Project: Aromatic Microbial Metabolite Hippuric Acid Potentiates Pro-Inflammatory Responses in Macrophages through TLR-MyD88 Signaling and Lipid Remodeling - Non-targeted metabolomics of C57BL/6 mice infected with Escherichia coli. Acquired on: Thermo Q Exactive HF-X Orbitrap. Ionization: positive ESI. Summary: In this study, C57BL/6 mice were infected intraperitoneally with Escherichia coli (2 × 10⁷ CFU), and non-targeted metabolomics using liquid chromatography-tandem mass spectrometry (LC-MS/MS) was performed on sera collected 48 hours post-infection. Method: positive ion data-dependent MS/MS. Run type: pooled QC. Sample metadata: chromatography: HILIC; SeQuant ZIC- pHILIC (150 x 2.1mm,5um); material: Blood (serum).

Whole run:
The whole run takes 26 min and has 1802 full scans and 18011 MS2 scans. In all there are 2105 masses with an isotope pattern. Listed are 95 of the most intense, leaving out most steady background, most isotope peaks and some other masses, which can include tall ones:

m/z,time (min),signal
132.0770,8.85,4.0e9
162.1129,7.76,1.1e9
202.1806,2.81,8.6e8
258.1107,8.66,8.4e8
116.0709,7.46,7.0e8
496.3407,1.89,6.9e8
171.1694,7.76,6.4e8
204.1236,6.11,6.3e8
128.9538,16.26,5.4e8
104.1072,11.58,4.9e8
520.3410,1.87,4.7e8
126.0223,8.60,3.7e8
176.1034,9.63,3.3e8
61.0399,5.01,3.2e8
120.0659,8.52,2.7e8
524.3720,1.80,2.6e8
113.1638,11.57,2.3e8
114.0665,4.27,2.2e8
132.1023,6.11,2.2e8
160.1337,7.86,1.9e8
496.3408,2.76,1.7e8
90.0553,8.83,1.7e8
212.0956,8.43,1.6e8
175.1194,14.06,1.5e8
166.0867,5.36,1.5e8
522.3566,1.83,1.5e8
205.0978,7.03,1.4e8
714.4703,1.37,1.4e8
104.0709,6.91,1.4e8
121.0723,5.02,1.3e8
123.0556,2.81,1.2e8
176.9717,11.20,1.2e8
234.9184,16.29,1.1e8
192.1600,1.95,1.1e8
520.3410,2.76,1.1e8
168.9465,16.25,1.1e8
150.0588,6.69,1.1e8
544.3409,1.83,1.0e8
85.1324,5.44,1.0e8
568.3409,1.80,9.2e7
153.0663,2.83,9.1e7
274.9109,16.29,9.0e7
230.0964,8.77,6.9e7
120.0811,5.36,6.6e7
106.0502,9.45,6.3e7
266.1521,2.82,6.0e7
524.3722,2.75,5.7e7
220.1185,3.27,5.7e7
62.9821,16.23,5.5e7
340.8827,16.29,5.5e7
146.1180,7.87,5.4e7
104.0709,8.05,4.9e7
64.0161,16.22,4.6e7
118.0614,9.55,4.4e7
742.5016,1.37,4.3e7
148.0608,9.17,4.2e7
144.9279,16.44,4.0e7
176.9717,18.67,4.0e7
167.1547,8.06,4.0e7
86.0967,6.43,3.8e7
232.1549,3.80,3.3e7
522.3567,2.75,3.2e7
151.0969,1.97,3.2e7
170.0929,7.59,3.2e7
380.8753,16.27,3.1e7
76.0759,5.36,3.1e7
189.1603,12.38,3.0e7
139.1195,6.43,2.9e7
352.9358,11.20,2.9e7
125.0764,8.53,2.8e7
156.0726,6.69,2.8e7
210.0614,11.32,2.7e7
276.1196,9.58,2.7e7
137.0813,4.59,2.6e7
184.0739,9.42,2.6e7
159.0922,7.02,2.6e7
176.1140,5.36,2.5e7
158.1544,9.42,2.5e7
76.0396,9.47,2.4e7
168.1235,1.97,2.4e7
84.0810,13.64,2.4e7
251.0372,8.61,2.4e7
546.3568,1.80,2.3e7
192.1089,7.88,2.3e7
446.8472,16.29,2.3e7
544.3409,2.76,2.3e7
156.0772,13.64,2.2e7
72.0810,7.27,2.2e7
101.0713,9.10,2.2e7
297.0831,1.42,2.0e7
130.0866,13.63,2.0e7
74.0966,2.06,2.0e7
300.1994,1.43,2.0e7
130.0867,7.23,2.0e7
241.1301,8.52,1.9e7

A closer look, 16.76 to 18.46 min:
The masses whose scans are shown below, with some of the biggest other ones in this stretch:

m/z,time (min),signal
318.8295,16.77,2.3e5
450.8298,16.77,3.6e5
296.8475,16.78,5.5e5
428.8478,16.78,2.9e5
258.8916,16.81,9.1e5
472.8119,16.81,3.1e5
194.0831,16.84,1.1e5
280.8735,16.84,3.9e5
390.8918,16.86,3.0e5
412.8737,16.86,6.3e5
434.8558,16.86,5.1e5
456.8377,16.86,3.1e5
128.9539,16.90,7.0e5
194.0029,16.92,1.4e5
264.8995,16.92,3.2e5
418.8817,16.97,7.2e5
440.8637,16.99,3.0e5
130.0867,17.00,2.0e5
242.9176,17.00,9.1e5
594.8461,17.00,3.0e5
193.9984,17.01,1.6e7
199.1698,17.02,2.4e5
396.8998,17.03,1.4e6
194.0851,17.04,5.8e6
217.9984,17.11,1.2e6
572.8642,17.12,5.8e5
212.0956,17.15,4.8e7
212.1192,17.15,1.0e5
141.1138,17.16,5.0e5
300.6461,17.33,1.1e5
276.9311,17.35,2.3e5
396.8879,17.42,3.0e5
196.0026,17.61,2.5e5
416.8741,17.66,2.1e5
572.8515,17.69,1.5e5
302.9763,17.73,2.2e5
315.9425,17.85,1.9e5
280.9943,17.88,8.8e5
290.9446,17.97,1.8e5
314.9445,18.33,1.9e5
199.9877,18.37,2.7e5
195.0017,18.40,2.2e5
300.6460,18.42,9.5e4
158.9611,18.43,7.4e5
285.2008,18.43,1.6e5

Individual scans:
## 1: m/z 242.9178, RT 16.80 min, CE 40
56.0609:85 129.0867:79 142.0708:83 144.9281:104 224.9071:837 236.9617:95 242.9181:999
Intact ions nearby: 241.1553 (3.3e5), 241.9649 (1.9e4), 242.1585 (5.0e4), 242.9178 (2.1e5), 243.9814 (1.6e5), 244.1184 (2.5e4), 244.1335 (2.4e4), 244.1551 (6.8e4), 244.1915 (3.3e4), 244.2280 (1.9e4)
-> Reads as inorganic or metal-containing ion. Confidence 0.65.

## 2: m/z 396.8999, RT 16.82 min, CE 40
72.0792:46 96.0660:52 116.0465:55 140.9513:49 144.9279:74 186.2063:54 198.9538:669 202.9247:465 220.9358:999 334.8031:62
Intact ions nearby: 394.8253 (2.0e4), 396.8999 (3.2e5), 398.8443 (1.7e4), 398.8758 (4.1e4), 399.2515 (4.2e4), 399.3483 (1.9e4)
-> Reads as inorganic or metal-containing ion. Confidence 0.80.

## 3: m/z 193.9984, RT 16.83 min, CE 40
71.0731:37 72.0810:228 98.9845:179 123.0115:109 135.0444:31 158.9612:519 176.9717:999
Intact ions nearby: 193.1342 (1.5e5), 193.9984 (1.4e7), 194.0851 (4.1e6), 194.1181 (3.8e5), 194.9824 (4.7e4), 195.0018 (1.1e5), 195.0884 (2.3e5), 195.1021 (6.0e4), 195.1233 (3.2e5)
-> Fragments: 176.9717 CH7O6P2+, 158.9612 CH5O5P2+. [M+NH4]+ of CH6O6P2, probably Medronic acid, O=P(O)(O)CP(=O)(O)O. Confidence 0.80.
Chance of each structure for CH6O6P2 [M+NH4]+: Medronic acid, O=P(O)(O)CP(=O)(O)O 0.80 | none of these 0.20

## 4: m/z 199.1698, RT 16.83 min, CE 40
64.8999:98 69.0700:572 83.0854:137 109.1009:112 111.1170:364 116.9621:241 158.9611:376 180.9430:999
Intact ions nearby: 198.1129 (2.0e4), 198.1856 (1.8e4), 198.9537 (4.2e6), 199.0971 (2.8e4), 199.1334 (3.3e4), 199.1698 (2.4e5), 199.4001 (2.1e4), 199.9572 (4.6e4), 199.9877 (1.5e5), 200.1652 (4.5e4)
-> Fragment formulas: 111.1170 C8H15+, 83.0854 C6H11+, 69.0700 C5H9+. Composition C12H23O2+; not identified further. The spectrum may be mixed.

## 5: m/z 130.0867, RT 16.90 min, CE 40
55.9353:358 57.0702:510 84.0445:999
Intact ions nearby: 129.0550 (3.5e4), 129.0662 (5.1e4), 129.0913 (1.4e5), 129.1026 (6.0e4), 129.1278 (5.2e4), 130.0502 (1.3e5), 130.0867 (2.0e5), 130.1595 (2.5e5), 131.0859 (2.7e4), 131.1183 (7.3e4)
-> Fragment formulas: 84.0445 C4H6NO+, 57.0702 C4H9+. Composition C6H12NO2+; not identified further. Confidence 0.99.

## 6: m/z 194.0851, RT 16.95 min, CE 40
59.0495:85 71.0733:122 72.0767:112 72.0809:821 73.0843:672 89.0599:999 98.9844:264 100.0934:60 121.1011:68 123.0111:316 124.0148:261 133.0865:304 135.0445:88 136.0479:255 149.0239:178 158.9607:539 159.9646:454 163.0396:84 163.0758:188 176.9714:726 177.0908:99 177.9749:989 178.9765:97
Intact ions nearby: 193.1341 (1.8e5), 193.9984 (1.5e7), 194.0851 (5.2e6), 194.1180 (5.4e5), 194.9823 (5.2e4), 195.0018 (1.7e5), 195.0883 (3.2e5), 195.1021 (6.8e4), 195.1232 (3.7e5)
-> Composition C7H16NO3S+; not identified further. This ion alone may not settle the call. Some main peaks are unassigned, so the spectrum may be mixed. The spectrum may be mixed.

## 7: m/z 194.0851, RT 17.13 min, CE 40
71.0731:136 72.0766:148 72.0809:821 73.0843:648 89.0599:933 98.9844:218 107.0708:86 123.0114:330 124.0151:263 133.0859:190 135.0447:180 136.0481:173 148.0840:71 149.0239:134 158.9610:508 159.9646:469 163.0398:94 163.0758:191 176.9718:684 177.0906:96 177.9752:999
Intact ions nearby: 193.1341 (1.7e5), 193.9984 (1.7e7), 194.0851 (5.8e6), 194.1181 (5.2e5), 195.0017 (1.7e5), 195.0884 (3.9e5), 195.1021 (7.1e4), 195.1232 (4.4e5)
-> Composition C7H16NO3S+; not identified further. This ion alone may not settle the call. Some main peaks are unassigned, so the spectrum may be mixed. The spectrum may be mixed.

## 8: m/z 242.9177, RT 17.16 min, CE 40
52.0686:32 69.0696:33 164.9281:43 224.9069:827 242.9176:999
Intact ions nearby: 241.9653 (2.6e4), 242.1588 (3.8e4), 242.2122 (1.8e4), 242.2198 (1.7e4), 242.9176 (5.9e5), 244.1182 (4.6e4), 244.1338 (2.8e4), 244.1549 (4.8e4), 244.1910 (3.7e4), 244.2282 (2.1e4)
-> Reads as inorganic or metal-containing ion. Confidence 0.65.

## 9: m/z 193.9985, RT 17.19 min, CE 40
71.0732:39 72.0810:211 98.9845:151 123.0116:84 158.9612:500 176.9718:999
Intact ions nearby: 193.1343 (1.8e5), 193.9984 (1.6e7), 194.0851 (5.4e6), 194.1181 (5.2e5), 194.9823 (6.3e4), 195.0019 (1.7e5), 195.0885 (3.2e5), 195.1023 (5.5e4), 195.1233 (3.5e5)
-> Fragment formulas: 176.9718 CH7O6P2+, 158.9612 CH5O5P2+. [M+NH4]+ of CH6O6P2, probably Medronic acid, O=P(O)(O)CP(=O)(O)O. Confidence 0.80. Likely class: Organic phosphonic acids and derivatives.
Chance of each structure for CH6O6P2 [M+NH4]+: Medronic acid, O=P(O)(O)CP(=O)(O)O 0.80 | none of these 0.20

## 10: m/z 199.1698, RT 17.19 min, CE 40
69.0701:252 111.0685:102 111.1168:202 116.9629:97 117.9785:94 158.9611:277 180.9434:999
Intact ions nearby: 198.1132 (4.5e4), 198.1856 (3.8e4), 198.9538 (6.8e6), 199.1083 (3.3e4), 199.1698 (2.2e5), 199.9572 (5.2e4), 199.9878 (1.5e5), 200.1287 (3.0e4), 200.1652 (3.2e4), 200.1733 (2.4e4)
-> Assigned ions: 111.1168 C8H15+, 69.0701 C5H9+. Composition C12H23O2+; not identified further. The spectrum may be mixed.

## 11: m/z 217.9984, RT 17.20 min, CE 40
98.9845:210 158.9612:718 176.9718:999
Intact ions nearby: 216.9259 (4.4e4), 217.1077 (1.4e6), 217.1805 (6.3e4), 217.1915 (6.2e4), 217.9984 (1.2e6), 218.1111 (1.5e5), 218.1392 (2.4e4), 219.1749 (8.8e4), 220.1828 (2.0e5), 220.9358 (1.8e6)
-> Fragments: 176.9718 CH7O6P2+, 158.9612 CH5O5P2+. Best ion formula, uncertain: C3H10NO6P2+. Confidence 0.68. Likely class: Organic phosphonic acids and derivatives.

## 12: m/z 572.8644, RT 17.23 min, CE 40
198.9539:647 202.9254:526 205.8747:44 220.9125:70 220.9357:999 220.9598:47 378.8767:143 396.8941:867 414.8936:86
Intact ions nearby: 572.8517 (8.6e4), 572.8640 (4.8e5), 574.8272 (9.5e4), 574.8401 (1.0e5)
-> Reads as inorganic or metal-containing ion. Confidence 0.80.

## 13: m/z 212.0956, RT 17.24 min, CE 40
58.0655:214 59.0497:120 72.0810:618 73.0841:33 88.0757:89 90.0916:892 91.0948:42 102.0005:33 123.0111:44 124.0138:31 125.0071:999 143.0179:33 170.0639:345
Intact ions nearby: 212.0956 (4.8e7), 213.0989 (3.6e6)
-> C7H18NO4S+; most likely C7H17NO4S as [M+H]+. No structure assigned. Confidence 0.74.
Chance of each structure for C7H17NO4S [M+H]+: C[N+](C)(CCO)CCCS(=O)(=O)[O-] 0.34 | CCN(CCO)CCCS(=O)(=O)O (in silico) 0.04 | none of these 0.62

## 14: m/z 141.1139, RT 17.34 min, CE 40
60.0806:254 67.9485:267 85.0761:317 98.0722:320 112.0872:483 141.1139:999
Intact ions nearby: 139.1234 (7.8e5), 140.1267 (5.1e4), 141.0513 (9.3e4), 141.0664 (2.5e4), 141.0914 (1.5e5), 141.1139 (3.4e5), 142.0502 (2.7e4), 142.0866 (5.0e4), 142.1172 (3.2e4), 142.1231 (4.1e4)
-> Assigned product ions: 112.0872 C5H10N3+, 98.0722 C4H8N3+, 85.0761 C4H9N2+. C6H13N4+; most likely C6H12N4 as [M+H]+. No structure assigned. Confidence 0.91.
Chance of each structure for C6H12N4 [M+H]+: 1,3,5,7-tetrazatricyclo[5.1.1.13,5]decane, C1N2CN1CN1CN(C1)C2 0.43 | Methenamine, C1N2CN3CN1CN(C2)C3 0.37 | 1,3,5-triazatricyclo[3.3.1.03,7]nonan-7-amine, NC12CN3CN(CN1C3)C2 0.06 | none of these 0.14

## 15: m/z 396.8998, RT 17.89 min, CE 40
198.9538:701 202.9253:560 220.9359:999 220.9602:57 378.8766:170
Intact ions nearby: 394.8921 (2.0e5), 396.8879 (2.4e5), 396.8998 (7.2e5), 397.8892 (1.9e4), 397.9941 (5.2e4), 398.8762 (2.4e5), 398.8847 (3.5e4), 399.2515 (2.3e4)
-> Reads as inorganic or metal-containing ion. Confidence 0.80.

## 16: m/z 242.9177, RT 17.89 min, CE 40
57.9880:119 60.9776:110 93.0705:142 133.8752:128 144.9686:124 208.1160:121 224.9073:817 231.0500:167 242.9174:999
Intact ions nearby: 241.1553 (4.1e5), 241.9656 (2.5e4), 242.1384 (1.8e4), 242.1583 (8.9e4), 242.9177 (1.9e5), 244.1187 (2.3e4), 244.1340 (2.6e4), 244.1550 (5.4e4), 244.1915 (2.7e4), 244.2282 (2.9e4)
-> Reads as inorganic or metal-containing ion. Confidence 0.65.

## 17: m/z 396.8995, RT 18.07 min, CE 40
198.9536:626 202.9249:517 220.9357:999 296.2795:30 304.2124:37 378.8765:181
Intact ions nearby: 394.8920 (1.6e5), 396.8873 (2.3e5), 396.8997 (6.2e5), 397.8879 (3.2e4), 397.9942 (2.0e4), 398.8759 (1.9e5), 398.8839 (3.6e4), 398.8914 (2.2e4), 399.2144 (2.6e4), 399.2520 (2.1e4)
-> Reads as inorganic or metal-containing ion. Confidence 0.80.

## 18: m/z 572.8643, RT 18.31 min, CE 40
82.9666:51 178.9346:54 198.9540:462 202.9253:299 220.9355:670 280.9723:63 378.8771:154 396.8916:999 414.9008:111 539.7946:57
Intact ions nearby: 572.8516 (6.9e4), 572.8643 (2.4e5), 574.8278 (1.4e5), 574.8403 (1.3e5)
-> Reads as inorganic or metal-containing ion. Confidence 0.80.

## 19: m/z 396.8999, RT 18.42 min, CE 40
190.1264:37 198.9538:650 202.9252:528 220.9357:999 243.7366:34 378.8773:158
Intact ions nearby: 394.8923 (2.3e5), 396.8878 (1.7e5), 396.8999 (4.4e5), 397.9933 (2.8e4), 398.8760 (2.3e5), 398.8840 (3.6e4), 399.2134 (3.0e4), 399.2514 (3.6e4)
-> Reads as inorganic or metal-containing ion. Confidence 0.80.

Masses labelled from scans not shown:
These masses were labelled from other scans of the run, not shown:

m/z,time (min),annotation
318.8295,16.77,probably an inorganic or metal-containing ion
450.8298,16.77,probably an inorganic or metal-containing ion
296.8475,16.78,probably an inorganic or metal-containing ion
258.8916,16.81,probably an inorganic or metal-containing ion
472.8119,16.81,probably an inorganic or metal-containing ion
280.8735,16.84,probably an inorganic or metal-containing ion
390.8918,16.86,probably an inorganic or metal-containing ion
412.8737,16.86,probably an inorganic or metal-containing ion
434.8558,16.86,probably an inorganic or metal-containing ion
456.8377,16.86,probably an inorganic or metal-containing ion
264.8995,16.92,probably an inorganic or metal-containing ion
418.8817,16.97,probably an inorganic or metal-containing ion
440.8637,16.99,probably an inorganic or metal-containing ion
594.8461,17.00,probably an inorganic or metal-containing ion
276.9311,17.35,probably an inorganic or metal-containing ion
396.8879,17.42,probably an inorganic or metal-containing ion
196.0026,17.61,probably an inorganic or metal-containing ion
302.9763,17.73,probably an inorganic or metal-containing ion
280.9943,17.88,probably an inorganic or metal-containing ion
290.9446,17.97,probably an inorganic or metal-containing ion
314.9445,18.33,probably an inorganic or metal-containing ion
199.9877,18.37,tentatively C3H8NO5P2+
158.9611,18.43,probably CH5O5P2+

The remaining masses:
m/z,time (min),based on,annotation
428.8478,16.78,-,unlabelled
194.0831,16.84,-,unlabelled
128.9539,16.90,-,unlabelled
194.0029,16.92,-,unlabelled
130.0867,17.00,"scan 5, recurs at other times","C6H12NO2+ (perhaps background, or a peak's tail)"
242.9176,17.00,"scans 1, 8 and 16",probably an inorganic or metal-containing ion
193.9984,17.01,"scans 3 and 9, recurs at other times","likely Medronic acid, CH6O6P2 [M+NH4]+ (perhaps background, or a peak's tail)"
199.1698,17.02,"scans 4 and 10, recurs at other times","probably C12H23O2+ (the spectrum may be mixed) (perhaps background, or a peak's tail)"
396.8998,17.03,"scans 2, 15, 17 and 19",probably an inorganic or metal-containing ion
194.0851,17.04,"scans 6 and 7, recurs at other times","probably C7H16NO3S+ (the spectrum may be mixed) (perhaps background, or a peak's tail)"
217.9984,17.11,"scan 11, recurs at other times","tentatively C3H10NO6P2+ (perhaps background, or a peak's tail)"
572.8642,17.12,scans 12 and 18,probably an inorganic or metal-containing ion
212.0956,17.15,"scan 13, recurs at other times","probably C7H17NO4S [M+H]+ (perhaps background, or a peak's tail)"
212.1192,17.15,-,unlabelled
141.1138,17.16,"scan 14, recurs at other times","probably C6H12N4 [M+H]+ (perhaps background, or a peak's tail)"
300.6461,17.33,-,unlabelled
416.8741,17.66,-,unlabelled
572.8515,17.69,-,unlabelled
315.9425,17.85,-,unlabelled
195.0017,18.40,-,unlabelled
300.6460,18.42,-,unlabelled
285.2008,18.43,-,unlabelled